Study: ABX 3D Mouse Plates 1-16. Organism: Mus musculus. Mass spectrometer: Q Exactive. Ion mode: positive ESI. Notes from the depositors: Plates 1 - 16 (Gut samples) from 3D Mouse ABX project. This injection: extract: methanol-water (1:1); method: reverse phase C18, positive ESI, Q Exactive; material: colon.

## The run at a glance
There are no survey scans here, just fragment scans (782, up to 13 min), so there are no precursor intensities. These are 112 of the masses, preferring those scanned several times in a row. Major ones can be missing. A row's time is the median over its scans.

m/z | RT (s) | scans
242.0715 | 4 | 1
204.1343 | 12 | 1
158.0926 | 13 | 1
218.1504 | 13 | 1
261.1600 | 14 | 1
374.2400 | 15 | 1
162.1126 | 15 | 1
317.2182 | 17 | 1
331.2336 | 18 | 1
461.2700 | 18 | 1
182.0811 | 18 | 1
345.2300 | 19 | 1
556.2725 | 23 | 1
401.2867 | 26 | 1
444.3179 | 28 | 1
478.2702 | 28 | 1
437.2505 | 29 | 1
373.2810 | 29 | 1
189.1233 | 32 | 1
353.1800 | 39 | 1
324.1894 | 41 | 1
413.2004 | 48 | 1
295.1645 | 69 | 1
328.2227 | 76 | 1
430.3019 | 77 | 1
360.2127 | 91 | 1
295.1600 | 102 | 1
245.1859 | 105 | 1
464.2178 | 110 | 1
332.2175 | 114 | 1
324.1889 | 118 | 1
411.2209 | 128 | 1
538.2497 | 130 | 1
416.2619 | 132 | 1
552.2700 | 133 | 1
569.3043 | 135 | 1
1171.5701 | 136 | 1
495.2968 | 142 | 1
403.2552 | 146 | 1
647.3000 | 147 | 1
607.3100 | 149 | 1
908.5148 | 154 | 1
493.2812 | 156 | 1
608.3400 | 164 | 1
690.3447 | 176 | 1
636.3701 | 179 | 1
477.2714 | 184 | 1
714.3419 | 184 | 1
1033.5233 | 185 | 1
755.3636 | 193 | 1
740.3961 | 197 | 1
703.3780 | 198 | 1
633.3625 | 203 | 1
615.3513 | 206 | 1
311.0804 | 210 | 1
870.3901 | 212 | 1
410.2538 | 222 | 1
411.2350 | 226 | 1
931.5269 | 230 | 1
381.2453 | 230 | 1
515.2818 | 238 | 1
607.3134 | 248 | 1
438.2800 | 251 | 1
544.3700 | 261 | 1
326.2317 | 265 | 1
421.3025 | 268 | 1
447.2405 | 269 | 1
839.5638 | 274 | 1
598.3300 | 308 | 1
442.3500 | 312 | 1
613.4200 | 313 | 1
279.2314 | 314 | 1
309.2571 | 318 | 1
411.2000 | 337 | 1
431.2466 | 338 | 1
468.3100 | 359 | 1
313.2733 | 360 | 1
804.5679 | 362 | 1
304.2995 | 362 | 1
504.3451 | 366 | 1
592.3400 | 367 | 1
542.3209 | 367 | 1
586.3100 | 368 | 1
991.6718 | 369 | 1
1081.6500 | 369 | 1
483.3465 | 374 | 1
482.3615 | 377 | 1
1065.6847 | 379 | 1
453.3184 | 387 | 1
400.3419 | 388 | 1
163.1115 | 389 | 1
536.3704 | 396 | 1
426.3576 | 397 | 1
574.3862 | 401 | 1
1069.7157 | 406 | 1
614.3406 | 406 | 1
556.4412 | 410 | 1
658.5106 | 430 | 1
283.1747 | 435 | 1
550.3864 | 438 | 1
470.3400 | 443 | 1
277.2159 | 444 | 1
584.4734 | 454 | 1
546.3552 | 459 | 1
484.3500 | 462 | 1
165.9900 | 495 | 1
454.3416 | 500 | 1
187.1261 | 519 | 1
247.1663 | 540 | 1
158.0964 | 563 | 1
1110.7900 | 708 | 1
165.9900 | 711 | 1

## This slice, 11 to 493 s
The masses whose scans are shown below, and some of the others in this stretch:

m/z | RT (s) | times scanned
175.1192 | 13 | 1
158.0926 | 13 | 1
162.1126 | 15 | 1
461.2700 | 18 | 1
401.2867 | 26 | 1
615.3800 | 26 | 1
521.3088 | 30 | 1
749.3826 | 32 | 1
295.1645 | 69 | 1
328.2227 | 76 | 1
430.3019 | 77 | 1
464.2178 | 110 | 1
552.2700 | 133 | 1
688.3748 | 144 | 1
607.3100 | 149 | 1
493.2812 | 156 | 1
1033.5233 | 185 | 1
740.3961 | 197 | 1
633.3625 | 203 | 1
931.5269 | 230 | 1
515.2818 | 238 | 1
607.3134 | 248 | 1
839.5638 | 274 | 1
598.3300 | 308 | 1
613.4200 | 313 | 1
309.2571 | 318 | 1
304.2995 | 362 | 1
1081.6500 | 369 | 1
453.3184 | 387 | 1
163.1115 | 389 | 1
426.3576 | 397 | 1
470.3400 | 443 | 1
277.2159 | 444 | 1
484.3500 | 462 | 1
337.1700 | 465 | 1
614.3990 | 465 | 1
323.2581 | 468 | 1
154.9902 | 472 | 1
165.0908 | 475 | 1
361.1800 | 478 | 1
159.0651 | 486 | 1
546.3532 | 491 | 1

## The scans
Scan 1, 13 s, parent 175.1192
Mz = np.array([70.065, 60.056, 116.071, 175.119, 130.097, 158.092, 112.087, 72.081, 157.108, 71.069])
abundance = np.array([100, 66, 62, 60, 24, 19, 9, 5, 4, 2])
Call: Arginine, C6H14N4O2, [M+H]+, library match (level 2). SMILES N=C(N)NCCCC(N)C(=O)O.
Assigned peaks: m/z 175.119 C6H15N4O2+ (precursor) | m/z 158.092 C6H12N3O2+ (NH3 lost) | m/z 157.108 C6H13N4O+ (H2O lost) | m/z 130.097 C5H12N3O+ (CH3NO lost) | m/z 116.071 C5H10NO2+ from *CCCC(N)C(=O)O | m/z 112.087 C5H10N3+ (CH5NO2 lost) | m/z 72.081 C4H10N+ | m/z 70.065 C4H8N+

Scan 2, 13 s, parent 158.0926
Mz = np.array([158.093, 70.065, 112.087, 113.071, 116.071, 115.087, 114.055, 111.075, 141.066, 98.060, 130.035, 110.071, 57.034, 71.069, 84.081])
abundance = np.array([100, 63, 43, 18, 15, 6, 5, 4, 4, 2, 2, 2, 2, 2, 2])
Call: Appears at about the same time as scan 1, and the two masses fit one molecule, C6H14N4O2, as [M+H]+ there and [M+H-NH3]+ here. So this ion is probably C6H12N3O2+.
Assigned peaks: m/z 158.093 C6H12N3O2+ (precursor) | m/z 141.066 C6H9N2O2+ (NH3 lost) | m/z 116.071 C5H10NO2+ (CH2N2 lost) | m/z 115.087 C5H11N2O+ (HNCO lost) | m/z 113.071 C5H9N2O+ (CH3NO lost) | m/z 112.087 C5H10N3+ (CH2O2 lost) | m/z 98.060 C5H8NO+ (CH4N2O lost) | m/z 70.065 C4H8N+ (C2H4N2O2 lost)

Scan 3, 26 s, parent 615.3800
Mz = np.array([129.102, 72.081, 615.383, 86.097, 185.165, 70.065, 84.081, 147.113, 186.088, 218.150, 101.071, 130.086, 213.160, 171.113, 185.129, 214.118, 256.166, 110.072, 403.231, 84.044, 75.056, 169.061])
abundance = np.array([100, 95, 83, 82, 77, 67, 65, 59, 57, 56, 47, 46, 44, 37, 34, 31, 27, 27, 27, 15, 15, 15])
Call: Ion C27H51N8O8+, likely [M+H]+ of C27H50N8O8; structure open. (p = 0.98). Likely class: Carboxylic acids and derivatives.
Assigned peaks: m/z 615.383 C27H51N8O8+ (precursor) | m/z 403.231 C16H31N6O6+ | m/z 256.166 C12H22N3O3+ | m/z 218.150 C9H20N3O3+ | m/z 214.118 C9H16N3O3+ | m/z 213.160 C11H21N2O2+ | m/z 186.088 C7H12N3O3+ | m/z 185.165 C10H21N2O+ | m/z 185.129 C9H17N2O2+ | m/z 171.113 C8H15N2O2+ | m/z 169.061 C7H9N2O3+ | m/z 147.113 C6H15N2O2+ | m/z 130.086 C6H12NO2+ | m/z 129.102 C6H13N2O+ | m/z 110.072 C5H8N3+ | m/z 101.071 C4H9N2O+ | m/z 86.097 C5H12N+ | m/z 84.081 C5H10N+ | m/z 84.044 C4H6NO+ | m/z 75.056 C2H7N2O+ | m/z 72.081 C4H10N+ | m/z 70.065 C4H8N+

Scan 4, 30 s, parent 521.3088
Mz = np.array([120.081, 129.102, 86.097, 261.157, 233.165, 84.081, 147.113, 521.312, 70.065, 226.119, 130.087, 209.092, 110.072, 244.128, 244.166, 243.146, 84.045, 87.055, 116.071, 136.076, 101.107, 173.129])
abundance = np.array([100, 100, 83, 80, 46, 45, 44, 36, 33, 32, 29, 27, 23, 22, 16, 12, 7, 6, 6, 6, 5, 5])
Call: Ion formula C25H41N6O6+; adduct and structure open. (p = 0.99). Likely class: Polypeptides.
Assigned peaks: m/z 521.312 C25H41N6O6+ (precursor) | m/z 244.166 C11H22N3O3+ | m/z 244.128 C8H16N6O3+• | m/z 243.146 C10H19N4O3+ | m/z 233.165 C14H21N2O+ | m/z 226.119 C10H16N3O3+ | m/z 209.092 C10H13N2O3+ | m/z 173.129 C8H17N2O2+ | m/z 147.113 C6H15N2O2+ | m/z 136.076 C8H10NO+ | m/z 130.087 C6H12NO2+ | m/z 129.102 C6H13N2O+ | m/z 120.081 C8H10N+ | m/z 116.071 C5H10NO2+ | m/z 110.072 C5H8N3+ | m/z 101.107 C5H13N2+ | m/z 87.055 C3H7N2O+ | m/z 86.097 C5H12N+ | m/z 84.081 C5H10N+ | m/z 84.045 C4H6NO+ | m/z 70.065 C4H8N+

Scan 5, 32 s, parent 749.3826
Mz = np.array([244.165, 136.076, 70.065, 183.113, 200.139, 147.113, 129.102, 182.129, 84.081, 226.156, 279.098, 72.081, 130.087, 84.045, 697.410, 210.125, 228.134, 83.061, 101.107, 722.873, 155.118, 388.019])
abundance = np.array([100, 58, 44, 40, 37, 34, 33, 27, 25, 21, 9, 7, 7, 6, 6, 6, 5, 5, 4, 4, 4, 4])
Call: Ion C34H53N8O11+, likely [M+H]+ of C34H52N8O11; structure open. (p = 0.97). Likely class: Polypeptides.
Assigned peaks: m/z 279.098 C13H15N2O5+ | m/z 244.165 C11H22N3O3+ | m/z 228.134 C10H18N3O3+ | m/z 226.156 C11H20N3O2+ | m/z 210.125 C10H16N3O2+ | m/z 200.139 C9H18N3O2+ | m/z 183.113 C9H15N2O2+ | m/z 182.129 C9H16N3O+ | m/z 155.118 C8H15N2O+ | m/z 147.113 C6H15N2O2+ | m/z 136.076 C8H10NO+ | m/z 130.087 C6H12NO2+ | m/z 129.102 C6H13N2O+ | m/z 101.107 C5H13N2+ | m/z 84.081 C5H10N+ | m/z 84.045 C4H6NO+ | m/z 83.061 C4H7N2+ | m/z 72.081 C4H10N+ | m/z 70.065 C4H8N+

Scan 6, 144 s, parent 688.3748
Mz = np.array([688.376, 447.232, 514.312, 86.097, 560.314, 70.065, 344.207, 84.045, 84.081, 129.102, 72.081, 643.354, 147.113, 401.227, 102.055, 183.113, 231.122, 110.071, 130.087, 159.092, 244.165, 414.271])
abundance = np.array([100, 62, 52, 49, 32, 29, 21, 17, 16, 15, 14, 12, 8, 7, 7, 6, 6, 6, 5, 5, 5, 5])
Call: Ion C30H51N9NaO8+, likely [M+Na]+ of C30H51N9O8; structure open. (p = 0.90).
Assigned peaks: m/z 688.376 C30H51N9NaO8+ (precursor) | m/z 643.354 C29H48N8NaO7+ (CH3NO lost) | m/z 244.165 C11H22N3O3+ | m/z 183.113 C9H15N2O2+ | m/z 159.092 C10H11N2+ | m/z 147.113 C6H15N2O2+ | m/z 130.087 C6H12NO2+ | m/z 129.102 C6H13N2O+ | m/z 110.071 C5H8N3+ | m/z 102.055 C4H8NO2+ | m/z 86.097 C5H12N+ | m/z 84.081 C5H10N+ | m/z 84.045 C4H6NO+ | m/z 72.081 C4H10N+ | m/z 70.065 C4H8N+

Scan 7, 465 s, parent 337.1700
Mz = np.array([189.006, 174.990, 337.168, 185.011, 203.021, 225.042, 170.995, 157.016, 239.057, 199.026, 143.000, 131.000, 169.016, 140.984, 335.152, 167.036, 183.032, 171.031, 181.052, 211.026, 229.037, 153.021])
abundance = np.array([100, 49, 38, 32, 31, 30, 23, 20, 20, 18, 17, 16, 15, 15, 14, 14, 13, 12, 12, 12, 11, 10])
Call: Likely nickel adduct ion: NiC15H35O2S+. (p = 0.66)

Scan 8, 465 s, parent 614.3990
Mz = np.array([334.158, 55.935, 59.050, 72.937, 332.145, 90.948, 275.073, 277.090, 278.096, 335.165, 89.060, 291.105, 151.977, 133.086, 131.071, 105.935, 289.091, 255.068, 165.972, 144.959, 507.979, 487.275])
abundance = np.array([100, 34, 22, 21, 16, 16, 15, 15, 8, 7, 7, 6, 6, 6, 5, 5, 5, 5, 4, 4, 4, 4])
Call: Fragments with one fitting formula: 133.086 C6H13O3+, 131.071 C6H11O3+, 89.060 C4H9O2+, 59.050 C3H7O+. Formula: undetermined. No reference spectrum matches.

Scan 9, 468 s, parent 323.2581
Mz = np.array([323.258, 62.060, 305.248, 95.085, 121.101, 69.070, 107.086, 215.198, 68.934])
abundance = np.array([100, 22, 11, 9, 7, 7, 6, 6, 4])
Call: Ion formula C20H35O3+; adduct and structure open. (p = 1.00).
Assigned peaks: m/z 323.258 C20H35O3+ (precursor) | m/z 305.248 C20H33O2+ (H2O lost) | m/z 121.101 C9H13+ | m/z 107.086 C8H11+ | m/z 95.085 C7H11+ | m/z 69.070 C5H9+
Possible structures for C20H34O3 [M+H]+ (probability): CCCCCc1oc(CCCCCCCCC(=O)O)c(C)c1C 17% | 9-(5-hexyl-3-methylfuran-2-yl)nonanoic acid, CCCCCCc1cc(C)c(CCCCCCCCC(=O)O)o1 6% | CCCc1oc(CCCCCCCCCCC(=O)O)c(C)c1C 5% | 7-(5-heptyl-3,4-dimethylfuran-2-yl)heptanoic acid, CCCCCCCc1oc(CCCCCCC(=O)O)c(C)c1C 4% | not listed 68%

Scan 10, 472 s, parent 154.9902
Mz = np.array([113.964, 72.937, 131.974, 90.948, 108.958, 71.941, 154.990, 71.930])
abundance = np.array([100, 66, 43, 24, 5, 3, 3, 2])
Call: Reads as inorganic or metal-containing ion. (p = 0.80)

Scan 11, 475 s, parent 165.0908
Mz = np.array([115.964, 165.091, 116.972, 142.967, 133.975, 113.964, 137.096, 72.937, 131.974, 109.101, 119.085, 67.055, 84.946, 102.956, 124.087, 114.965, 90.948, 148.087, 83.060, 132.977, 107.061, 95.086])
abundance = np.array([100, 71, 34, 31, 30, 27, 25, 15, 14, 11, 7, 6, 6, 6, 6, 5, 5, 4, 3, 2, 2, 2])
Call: Ion formula probably C10H13O2+. Some main peaks are unassigned, so the spectrum may be mixed.

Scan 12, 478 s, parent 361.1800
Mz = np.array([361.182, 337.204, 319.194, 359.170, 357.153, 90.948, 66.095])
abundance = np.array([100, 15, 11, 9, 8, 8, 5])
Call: Likely iron adduct ion: FeC18H31N3O+. This scan alone may not settle the call. (p = 0.77)

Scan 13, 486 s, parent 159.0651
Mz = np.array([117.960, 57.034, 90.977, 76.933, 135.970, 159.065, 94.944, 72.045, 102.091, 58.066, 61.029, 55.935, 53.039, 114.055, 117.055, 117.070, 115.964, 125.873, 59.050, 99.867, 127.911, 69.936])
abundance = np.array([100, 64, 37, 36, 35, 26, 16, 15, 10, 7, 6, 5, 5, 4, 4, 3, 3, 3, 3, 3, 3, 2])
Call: Ion formula probably C7H11O4+.

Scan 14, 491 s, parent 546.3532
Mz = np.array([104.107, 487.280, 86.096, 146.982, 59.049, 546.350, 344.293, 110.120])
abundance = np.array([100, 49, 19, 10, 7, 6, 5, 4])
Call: A weak lead: LPC 18:0, C26H54NO7P, [M+Na]+. (p = 0.62).
Assigned peaks: m/z 546.350 C26H54NNaO7P+ (precursor) | m/z 487.280 C23H45NaO7P+ (C3H9N lost) | m/z 146.982 C2H5NaO4P+ | m/z 104.107 C5H14NO+ | m/z 86.096 C5H12N+ | m/z 59.049 C3H7O+

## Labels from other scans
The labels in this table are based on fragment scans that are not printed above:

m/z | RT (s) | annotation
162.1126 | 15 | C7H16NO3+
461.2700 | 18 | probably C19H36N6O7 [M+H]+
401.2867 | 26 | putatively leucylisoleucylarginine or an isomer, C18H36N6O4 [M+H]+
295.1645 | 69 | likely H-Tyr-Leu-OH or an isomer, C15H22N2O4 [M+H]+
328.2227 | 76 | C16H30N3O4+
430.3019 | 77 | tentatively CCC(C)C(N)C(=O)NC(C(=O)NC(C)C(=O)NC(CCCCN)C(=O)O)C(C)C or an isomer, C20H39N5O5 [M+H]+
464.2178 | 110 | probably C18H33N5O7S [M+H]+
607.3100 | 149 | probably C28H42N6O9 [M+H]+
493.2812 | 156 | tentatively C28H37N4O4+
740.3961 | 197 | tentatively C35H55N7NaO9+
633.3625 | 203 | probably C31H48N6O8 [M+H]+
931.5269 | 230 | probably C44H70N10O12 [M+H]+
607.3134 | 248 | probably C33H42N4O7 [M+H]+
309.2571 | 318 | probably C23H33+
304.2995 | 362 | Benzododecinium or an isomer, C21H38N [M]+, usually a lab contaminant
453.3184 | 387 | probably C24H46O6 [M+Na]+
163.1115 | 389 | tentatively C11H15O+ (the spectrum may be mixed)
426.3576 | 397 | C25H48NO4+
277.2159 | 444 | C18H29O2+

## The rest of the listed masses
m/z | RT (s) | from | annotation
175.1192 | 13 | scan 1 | putatively Arginine, C6H14N4O2 [M+H]+
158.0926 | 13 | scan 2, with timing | probably [M+H-NH3]+ of the molecule that gives 175.1192 (putatively Arginine)
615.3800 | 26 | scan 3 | probably C27H50N8O8 [M+H]+
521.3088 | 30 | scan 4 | C25H41N6O6+
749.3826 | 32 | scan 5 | probably C34H52N8O11 [M+H]+
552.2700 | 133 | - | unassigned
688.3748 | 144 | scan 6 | probably C30H51N9O8 [M+Na]+
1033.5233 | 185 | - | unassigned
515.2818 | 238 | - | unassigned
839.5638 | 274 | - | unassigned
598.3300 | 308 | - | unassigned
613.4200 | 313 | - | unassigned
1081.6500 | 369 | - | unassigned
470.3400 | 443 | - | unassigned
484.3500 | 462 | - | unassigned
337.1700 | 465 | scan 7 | probably a nickel adduct ion
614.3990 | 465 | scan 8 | unassigned
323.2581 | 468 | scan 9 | C20H35O3+
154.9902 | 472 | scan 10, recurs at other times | probably an inorganic or metal-containing ion (perhaps background, or a peak's tail)
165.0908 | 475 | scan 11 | tentatively C10H13O2+ (the spectrum may be mixed)
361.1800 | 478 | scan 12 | probably an iron adduct ion
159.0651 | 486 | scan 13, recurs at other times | tentatively C7H11O4+ (perhaps background, or a peak's tail)
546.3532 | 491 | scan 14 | tentatively LPC 18:0, C26H54NO7P [M+Na]+

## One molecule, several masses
- At 13 s, 2 masses probably come from one molecule, putatively Arginine (C6H14N4O2): 175.1192 [M+H]+ and 158.0926 [M+H-NH3]+.